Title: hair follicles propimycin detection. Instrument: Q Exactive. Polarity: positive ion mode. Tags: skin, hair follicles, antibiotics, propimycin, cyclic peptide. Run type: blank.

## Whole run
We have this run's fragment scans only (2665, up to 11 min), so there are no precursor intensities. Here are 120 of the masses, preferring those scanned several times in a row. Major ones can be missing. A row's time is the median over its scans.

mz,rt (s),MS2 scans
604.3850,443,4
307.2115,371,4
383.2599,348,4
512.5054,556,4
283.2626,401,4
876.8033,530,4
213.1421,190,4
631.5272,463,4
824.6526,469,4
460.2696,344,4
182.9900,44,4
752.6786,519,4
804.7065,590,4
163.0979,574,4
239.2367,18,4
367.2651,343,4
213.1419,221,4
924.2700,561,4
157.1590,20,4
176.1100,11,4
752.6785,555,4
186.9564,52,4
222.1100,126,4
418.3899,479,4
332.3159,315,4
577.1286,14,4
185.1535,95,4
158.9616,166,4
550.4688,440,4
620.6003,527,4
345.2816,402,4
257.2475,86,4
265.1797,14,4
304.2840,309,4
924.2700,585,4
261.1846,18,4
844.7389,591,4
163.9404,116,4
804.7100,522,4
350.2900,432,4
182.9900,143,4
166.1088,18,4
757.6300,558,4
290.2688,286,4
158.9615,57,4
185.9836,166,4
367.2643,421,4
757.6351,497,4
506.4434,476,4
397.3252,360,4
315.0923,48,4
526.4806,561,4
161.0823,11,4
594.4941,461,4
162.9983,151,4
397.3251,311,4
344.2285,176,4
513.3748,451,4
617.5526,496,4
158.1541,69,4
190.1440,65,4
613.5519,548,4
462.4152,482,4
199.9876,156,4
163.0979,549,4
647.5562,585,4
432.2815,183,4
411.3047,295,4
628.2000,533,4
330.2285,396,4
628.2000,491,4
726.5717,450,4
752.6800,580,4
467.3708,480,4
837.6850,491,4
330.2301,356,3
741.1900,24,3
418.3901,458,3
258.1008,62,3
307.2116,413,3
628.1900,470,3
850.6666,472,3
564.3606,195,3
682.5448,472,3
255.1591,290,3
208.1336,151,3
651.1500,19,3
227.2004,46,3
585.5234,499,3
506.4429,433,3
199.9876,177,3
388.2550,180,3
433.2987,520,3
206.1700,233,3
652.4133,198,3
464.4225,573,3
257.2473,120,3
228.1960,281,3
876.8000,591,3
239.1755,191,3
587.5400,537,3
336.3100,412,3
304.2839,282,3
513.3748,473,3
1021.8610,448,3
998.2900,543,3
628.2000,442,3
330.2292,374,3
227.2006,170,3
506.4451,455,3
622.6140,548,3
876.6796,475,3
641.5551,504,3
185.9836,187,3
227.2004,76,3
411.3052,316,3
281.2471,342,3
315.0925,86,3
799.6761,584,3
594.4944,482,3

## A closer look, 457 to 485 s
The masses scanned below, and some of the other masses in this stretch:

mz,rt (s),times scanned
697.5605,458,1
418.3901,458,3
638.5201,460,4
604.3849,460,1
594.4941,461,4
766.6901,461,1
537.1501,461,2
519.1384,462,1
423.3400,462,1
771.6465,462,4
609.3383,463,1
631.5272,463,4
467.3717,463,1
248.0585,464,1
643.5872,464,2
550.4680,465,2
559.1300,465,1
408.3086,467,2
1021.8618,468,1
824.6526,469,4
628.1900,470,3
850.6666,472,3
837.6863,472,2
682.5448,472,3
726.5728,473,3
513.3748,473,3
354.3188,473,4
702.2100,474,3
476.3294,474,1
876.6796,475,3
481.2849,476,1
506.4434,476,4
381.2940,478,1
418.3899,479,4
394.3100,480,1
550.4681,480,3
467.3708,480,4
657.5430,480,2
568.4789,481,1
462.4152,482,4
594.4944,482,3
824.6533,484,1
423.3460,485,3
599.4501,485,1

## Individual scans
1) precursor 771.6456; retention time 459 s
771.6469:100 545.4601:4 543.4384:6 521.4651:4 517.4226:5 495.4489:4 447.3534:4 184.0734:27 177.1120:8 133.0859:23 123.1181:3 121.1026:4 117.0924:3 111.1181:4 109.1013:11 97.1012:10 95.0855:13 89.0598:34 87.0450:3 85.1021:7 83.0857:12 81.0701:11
Low-mass fragments fit 123.1181 C9H15+, 121.1026 C9H13+, 117.0924 C6H13O2+, 111.1181 C8H15+, 97.1012 C7H13+, 89.0598 C4H9O2+, 87.0450 C4H7O2+, 85.1021 C6H13+, 83.0857 C6H11+.

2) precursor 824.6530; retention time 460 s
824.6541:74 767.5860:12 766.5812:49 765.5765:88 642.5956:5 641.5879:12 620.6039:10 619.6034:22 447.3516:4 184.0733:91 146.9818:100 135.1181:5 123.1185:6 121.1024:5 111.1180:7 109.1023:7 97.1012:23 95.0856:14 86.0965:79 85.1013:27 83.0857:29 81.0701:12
Ion formula probably C48H91NO7P+. This ion alone may not settle the call. Confidence 0.67.
Annotated peaks: 824.6541 = precursor; 766.5812 = C44H81NO7P+; 765.5765 = C45H82O7P+; 641.5879 = C43H77O3+; 619.6034 = C41H79O3+; 184.0733 = C5H15NO4P+; 135.1181 = C10H15+; 123.1185 = C9H15+; 121.1024 = C9H13+; 111.1180 = C8H15+; 109.1023 = C8H13+; 97.1012 = C7H13+; 95.0856 = C7H11+; 86.0965 = C5H12N+; 85.1013 = C6H13+; 83.0857 = C6H11+; 81.0701 = C6H9+

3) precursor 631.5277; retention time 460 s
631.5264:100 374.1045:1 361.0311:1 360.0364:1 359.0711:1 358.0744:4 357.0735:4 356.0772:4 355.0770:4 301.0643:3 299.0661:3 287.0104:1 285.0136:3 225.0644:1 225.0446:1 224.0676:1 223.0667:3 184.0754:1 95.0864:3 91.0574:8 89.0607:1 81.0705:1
Low-mass fragments fit 95.0864 C7H11+, 89.0607 C4H9O2+, 81.0705 C6H9+.

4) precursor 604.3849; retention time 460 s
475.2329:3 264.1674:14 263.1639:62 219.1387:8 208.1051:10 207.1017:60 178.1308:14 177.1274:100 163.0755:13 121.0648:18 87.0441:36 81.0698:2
Likely Cc1cc(CCC(=O)OCCOCCOCCOC(=O)CCc2cc(C)c(O)c(C(C)(C)C)c2)cc(C(C)(C)C)c1O (C34H50O8, [M+NH4]+). Confidence 0.85. Likely class: Benzene and substituted derivatives.
Chance of each structure for C34H50O8 [M+NH4]+: Cc1cc(CCC(=O)OCCOCCOCCOC(=O)CCc2cc(C)c(O)c(C(C)(C)C)c2)cc(C(C)(C)C)c1O 85%; other 15%
Annotated peaks: 263.1639 = C16H23O3+ (*CCOC(=O)CCc1cc(C)c(O)c(C(C)(C)C)c1); 219.1387 = C14H19O2+ (*C(=O)CCc1cc(C)c(O)c(C(C)(C)C)c1); 207.1017 = C12H15O3+; 177.1274 = C12H17O+ (*Cc1cc(C)c(O)c(C(C)(C)C)c1); 163.0755 = C10H11O2+; 121.0648 = C8H9O+; 87.0441 = C4H7O2+

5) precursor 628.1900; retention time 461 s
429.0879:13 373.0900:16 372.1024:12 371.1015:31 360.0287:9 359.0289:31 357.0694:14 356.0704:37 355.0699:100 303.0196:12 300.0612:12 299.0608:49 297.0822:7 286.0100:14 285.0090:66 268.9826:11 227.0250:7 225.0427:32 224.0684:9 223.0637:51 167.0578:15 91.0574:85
Reads as siloxane background ion. Confidence 0.95.

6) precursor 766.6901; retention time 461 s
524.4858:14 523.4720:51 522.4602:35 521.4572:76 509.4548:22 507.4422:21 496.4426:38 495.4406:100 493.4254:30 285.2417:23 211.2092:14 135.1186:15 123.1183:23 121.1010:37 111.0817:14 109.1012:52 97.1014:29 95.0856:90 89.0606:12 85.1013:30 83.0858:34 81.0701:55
[M+NH4]+ of TG 44:1, C47H88O6 (rule-based lipid annotation).
Annotated peaks: 523.4720 = C33H63O4+; 521.4572 = C33H61O4+; 509.4548 = C32H61O4+; 507.4422 = C32H59O4+; 495.4406 = C31H59O4+; 493.4254 = C31H57O4+; 285.2417 = C17H33O3+; 135.1186 = C10H15+; 123.1183 = C9H15+; 121.1010 = C9H13+; 111.0817 = C7H11O+; 109.1012 = C8H13+; 97.1014 = C7H13+; 95.0856 = C7H11+; 85.1013 = C6H13+; 83.0858 = C6H11+; 81.0701 = C6H9+

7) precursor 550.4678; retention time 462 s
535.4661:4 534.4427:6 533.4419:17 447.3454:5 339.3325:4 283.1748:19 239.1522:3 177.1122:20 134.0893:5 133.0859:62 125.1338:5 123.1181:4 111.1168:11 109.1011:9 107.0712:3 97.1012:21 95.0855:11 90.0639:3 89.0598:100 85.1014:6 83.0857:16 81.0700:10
[M+NH4]+ of C30H60O7; a weak lead is CCCCCCCCC=CCCCCCCCCOCCOCCOCCOCCOCCOCCO or something close to it. Confidence 0.57. Likely class: Organooxygen compounds.
Annotated peaks: 533.4419 = C30H61O7+; 283.1748 = C12H27O7+; 125.1338 = C9H17+; 123.1181 = C9H15+; 111.1168 = C8H15+; 109.1011 = C8H13+; 97.1012 = C7H13+; 95.0855 = C7H11+; 85.1014 = C6H13+; 83.0857 = C6H11+; 81.0700 = C6H9+

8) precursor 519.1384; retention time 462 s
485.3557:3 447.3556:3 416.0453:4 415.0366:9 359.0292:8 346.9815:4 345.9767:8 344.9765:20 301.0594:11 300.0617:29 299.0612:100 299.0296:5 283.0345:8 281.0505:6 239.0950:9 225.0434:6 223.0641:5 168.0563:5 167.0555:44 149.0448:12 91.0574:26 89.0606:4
Reads as siloxane background ion. Confidence 0.95.

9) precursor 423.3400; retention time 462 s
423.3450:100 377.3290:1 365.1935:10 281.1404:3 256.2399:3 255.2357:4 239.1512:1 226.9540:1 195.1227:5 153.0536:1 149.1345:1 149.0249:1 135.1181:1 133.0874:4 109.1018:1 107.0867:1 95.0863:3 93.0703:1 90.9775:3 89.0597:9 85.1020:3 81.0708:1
Likely formula C24H48O4 ([M+Na]+, ion C24H48NaO4+). Confidence 0.84. Likely class: Organooxygen compounds. This ion alone may not settle the call.
Annotated peaks: 423.3450 = precursor; 135.1181 = C10H15+; 109.1018 = C8H13+; 107.0867 = C8H11+; 95.0863 = C7H11+; 93.0703 = C7H9+; 85.1020 = C6H13+; 81.0708 = C6H9+

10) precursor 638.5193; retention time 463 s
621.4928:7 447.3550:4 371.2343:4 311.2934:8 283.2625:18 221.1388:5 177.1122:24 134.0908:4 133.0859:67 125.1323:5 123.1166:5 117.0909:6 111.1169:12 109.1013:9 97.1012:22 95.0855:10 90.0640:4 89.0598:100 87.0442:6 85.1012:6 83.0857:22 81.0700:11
[M+NH4]+ of C34H68O9; a weak lead is CCCCCCCCC=CCCCCCCCCOCCOCCOCCOCCOCCOCCOCCOCCO or something close to it. Confidence 0.52. Likely class: Organooxygen compounds.
Annotated peaks: 621.4928 = C34H69O9+; 311.2934 = C20H39O2+; 283.2625 = C18H35O2+; 125.1323 = C9H17+; 123.1166 = C9H15+; 117.0909 = C6H13O2+; 111.1169 = C8H15+; 109.1013 = C8H13+; 97.1012 = C7H13+; 95.0855 = C7H11+; 87.0442 = C4H7O2+; 85.1012 = C6H13+; 83.0857 = C6H11+; 81.0700 = C6H9+

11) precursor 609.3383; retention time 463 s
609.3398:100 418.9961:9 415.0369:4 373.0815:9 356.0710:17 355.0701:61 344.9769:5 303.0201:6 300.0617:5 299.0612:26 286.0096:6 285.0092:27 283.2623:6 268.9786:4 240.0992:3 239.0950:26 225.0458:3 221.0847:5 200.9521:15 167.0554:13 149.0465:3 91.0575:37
Appears at about the same time as scan 4, and together they fit one molecule, C34H50O8, as [M+NH4]+ there and [M+Na]+ here. The ion is then C34H50NaO8+.

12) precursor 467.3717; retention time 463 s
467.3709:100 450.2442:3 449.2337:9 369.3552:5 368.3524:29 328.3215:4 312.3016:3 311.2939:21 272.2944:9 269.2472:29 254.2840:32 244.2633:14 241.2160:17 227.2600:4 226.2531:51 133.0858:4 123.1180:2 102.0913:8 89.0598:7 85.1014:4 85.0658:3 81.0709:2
Low-mass fragments fit 89.0598 C4H9O2+, 85.1014 C6H13+.

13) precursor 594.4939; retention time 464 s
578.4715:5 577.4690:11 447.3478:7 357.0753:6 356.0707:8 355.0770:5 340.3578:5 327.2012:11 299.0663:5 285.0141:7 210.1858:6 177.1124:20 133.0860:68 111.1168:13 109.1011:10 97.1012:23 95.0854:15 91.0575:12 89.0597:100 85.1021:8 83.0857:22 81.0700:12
[M+NH4]+ of C32H64O8; a weak lead is CCCCCCCCC=CCCCCCCCCOCCOCCOCCOCCOCCOCCOCCO or something close to it. Confidence 0.54.
Annotated peaks: 577.4690 = C32H65O8+; 340.3578 = C22H46NO+; 327.2012 = C14H31O8+; 210.1858 = C13H24NO+; 111.1168 = C8H15+; 109.1011 = C8H13+; 97.1012 = C7H13+; 95.0854 = C7H11+; 85.1021 = C6H13+; 83.0857 = C6H11+; 81.0700 = C6H9+

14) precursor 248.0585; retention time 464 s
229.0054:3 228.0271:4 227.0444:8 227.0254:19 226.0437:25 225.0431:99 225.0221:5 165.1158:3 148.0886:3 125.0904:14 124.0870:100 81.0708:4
Reads as siloxane background ion. Confidence 0.95.

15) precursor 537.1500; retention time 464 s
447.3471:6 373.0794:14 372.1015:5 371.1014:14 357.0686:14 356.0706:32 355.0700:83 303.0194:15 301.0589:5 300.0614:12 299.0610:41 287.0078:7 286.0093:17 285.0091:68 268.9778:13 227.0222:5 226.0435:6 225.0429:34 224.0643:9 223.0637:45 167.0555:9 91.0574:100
Reads as siloxane background ion. Confidence 0.95.

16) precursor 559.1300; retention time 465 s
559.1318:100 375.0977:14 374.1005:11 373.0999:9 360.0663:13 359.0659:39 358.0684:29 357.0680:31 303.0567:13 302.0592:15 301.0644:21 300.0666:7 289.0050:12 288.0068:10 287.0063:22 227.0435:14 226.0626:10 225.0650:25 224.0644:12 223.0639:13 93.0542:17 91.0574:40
Low-mass fragments fit 93.0542 C3H9O3+.

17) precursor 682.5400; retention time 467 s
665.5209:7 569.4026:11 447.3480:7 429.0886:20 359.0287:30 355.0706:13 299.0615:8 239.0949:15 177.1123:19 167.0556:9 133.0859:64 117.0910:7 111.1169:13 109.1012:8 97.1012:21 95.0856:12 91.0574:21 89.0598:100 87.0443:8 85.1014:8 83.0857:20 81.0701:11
[M+NH4]+ of C36H72O10; a weak lead is CCCCCCCCC=CCCCCCCCCOCCOCCOCCOCCOCCOCCOCCOCCOCCO or something close to it. Confidence 0.56. Likely class: Organooxygen compounds.
Annotated peaks: 665.5209 = C36H73O10+; 167.0556 = C5H11O6+; 117.0910 = C6H13O2+; 111.1169 = C8H15+; 109.1012 = C8H13+; 97.1012 = C7H13+; 95.0856 = C7H11+; 87.0443 = C4H7O2+; 85.1014 = C6H13+; 83.0857 = C6H11+; 81.0701 = C6H9+

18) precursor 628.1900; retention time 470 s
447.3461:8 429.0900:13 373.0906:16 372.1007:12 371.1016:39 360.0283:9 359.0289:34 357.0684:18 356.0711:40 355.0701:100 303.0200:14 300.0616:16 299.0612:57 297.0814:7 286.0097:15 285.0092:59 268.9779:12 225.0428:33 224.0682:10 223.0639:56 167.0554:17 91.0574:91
Reads as siloxane background ion. Confidence 0.95.

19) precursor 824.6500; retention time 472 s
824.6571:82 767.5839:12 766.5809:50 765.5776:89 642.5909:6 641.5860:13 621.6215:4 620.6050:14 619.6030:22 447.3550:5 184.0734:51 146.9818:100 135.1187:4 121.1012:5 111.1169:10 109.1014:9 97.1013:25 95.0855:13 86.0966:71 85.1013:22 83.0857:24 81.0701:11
Ion formula probably C48H91NO7P+. This ion alone may not settle the call. Confidence 0.61.
Annotated peaks: 824.6571 = precursor; 766.5809 = C44H81NO7P+; 765.5776 = C45H82O7P+; 641.5860 = C43H77O3+; 619.6030 = C41H79O3+; 184.0734 = C5H15NO4P+; 121.1012 = C9H13+; 111.1169 = C8H15+; 109.1014 = C8H13+; 97.1013 = C7H13+; 95.0855 = C7H11+; 86.0966 = C5H12N+; 85.1013 = C6H13+; 83.0857 = C6H11+; 81.0701 = C6H9+

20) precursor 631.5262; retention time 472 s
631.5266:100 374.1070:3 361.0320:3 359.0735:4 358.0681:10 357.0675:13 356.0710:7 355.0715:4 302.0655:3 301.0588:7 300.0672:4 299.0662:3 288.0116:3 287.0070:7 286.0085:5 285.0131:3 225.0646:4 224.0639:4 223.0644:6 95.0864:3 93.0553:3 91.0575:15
Low-mass fragments fit 95.0864 C7H11+.

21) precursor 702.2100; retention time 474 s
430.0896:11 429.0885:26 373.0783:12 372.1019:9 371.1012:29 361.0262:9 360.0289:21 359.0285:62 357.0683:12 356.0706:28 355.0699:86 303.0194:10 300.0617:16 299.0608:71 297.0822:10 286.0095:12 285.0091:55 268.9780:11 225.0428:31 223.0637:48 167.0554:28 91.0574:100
Reads as siloxane background ion. Confidence 0.95.

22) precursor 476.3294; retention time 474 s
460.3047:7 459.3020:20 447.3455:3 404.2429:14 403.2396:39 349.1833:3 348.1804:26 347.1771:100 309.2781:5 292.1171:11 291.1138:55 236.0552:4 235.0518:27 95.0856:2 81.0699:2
Ion formula probably C28H47NO3P+. Confidence 0.81. Likely class: Benzene and substituted derivatives.
Chance of each structure for C28H43O3P [M+NH4]+: bis(2,4-ditert-butylphenyl) hydrogen phosphite, CC(C)(C)c1ccc(OP(O)Oc2ccc(C(C)(C)C)cc2C(C)(C)C)c(C(C)(C)C)c1 35%; other 65%
Annotated peaks: 459.3020 = C28H44O3P+; 403.2396 = C24H36O3P+; 347.1771 = C20H28O3P+; 291.1138 = C16H20O3P+

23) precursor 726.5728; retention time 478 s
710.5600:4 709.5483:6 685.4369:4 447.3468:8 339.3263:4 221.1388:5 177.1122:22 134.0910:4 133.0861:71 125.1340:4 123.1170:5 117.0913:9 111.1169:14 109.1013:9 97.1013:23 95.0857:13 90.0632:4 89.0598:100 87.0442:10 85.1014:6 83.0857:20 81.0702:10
[M+NH4]+ of C38H76O11; a weak lead is CCCCCCCCC=CCCCCCCCCOCCOCCOCCOCCOCCOCCOCCOCCOCCOCCO or something close to it. Confidence 0.61. Likely class: Organooxygen compounds.
Annotated peaks: 709.5483 = C38H77O11+; 339.3263 = C22H43O2+; 123.1170 = C9H15+; 117.0913 = C6H13O2+; 111.1169 = C8H15+; 109.1013 = C8H13+; 97.1013 = C7H13+; 95.0857 = C7H11+; 87.0442 = C4H7O2+; 85.1014 = C6H13+; 83.0857 = C6H11+; 81.0702 = C6H9+

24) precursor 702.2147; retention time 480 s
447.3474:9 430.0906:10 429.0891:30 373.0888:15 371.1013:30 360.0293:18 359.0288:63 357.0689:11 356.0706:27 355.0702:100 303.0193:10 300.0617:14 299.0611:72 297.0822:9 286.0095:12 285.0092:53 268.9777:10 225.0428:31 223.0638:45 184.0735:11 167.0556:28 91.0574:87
Reads as siloxane background ion. Confidence 0.95.

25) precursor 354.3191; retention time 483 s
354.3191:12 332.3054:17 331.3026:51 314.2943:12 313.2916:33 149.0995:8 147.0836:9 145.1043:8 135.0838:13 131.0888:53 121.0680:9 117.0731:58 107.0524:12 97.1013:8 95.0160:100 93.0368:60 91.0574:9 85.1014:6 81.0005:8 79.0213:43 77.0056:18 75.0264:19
Low-mass fragments fit 97.1013 C7H13+, 85.1014 C6H13+.

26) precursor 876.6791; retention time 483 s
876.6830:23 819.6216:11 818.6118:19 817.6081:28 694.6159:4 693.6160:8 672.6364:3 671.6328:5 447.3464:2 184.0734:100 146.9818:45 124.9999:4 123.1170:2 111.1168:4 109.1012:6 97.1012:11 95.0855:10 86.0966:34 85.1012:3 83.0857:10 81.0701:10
Ion formula probably C50H96NNaO7P+. Confidence 0.78. Likely class: Glycerophospholipids.
Annotated peaks: 876.6830 = precursor; 819.6216 = C47H89NaO7P+; 818.6118 = C46H86NNaO7P+; 817.6081 = C47H87NaO7P+; 146.9818 = C2H5NaO4P+; 109.1012 = C8H13+; 97.1012 = C7H13+; 95.0855 = C7H11+; 86.0966 = C5H12N+; 83.0857 = C6H11+; 81.0701 = C6H9+

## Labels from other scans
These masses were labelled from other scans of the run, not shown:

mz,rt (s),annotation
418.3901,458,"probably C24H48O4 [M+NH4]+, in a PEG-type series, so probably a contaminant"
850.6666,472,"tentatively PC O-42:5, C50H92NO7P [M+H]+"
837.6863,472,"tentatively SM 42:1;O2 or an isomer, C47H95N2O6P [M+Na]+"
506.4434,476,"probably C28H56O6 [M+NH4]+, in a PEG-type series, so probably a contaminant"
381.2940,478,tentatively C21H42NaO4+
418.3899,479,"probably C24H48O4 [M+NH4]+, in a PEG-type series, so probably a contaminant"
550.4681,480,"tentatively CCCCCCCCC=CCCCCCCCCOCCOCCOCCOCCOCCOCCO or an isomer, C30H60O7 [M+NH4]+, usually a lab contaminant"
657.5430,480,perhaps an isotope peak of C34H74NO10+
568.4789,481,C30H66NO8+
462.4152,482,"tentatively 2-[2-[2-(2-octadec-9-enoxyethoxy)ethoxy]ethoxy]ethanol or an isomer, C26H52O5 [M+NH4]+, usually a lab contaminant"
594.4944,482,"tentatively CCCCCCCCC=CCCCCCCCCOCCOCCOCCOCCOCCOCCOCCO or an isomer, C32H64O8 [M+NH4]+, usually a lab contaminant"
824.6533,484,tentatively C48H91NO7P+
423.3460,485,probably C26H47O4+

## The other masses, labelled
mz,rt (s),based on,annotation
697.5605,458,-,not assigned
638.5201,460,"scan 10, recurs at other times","tentatively CCCCCCCCC=CCCCCCCCCOCCOCCOCCOCCOCCOCCOCCOCCO or an isomer, C34H68O9 [M+NH4]+, usually a lab contaminant (perhaps background, or a peak's tail)"
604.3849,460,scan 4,"likely Cc1cc(CCC(=O)OCCOCCOCCOC(=O)CCc2cc(C)c(O)c(C(C)(C)C)c2)cc(C(C)(C)C)c1O, C34H50O8 [M+NH4]+, usually a lab contaminant"
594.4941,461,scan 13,"tentatively CCCCCCCCC=CCCCCCCCCOCCOCCOCCOCCOCCOCCOCCO or an isomer, C32H64O8 [M+NH4]+, usually a lab contaminant"
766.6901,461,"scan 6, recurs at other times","TG 44:1, C47H88O6 [M+NH4]+ (perhaps background, or a peak's tail)"
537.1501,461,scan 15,probably a siloxane background ion
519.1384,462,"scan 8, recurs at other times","probably a siloxane background ion (perhaps background, or a peak's tail)"
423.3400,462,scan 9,probably C24H48O4 [M+Na]+
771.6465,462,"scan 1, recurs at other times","not assigned (perhaps background, or a peak's tail)"
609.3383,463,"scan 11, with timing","probably [M+Na]+ of the molecule that gives 604.3849 (C34H50O8), usually a lab contaminant"
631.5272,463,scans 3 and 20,not assigned
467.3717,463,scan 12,not assigned
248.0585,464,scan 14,probably a siloxane background ion
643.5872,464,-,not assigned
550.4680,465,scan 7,"tentatively CCCCCCCCC=CCCCCCCCCOCCOCCOCCOCCOCCOCCO or an isomer, C30H60O7 [M+NH4]+, usually a lab contaminant"
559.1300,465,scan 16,not assigned
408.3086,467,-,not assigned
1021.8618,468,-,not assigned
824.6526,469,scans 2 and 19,tentatively C48H91NO7P+
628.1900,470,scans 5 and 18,probably a siloxane background ion
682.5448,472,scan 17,"tentatively CCCCCCCCC=CCCCCCCCCOCCOCCOCCOCCOCCOCCOCCOCCOCCO or an isomer, C36H72O10 [M+NH4]+, usually a lab contaminant"
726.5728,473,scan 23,"tentatively CCCCCCCCC=CCCCCCCCCOCCOCCOCCOCCOCCOCCOCCOCCOCCOCCO or an isomer, C38H76O11 [M+NH4]+, usually a lab contaminant"
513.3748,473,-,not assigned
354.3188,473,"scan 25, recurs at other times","not assigned (perhaps background, or a peak's tail)"
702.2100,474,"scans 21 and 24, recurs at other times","probably a siloxane background ion (perhaps background, or a peak's tail)"
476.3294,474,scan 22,tentatively C28H47NO3P+
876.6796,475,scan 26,tentatively C50H96NNaO7P+
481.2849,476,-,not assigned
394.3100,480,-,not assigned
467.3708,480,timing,"probably [M+Na]+ of the molecule that gives 462.4152 (C26H52O5), usually a lab contaminant"
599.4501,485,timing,"probably [M+Na]+ of the molecule that gives 594.4944 (tentatively CCCCCCCCC=CCCCCCCCCOCCOCCOCCOCCOCCOCCOCCO or an isomer), usually a lab contaminant"

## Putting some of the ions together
- At 460 s, 2 masses probably come from one molecule, likely Cc1cc(CCC(=O)OCCOCCOCCOC(=O)CCc2cc(C)c(O)c(C(C)(C)C)c2)cc(C(C)(C)C)c1O (C34H50O8), usually a lab contaminant: 604.3849 [M+NH4]+ and 609.3383 [M+Na]+.
- At 482 s, 2 masses probably come from one molecule, tentatively 2-[2-[2-(2-octadec-9-enoxyethoxy)ethoxy]ethoxy]ethanol or an isomer (C26H52O5), usually a lab contaminant: 462.4152 [M+NH4]+ and 467.3708 [M+Na]+.
- At 482 s, 2 masses probably come from one molecule, tentatively CCCCCCCCC=CCCCCCCCCOCCOCCOCCOCCOCCOCCOCCO or an isomer (C32H64O8), usually a lab contaminant: 594.4944 [M+NH4]+ and 599.4501 [M+Na]+.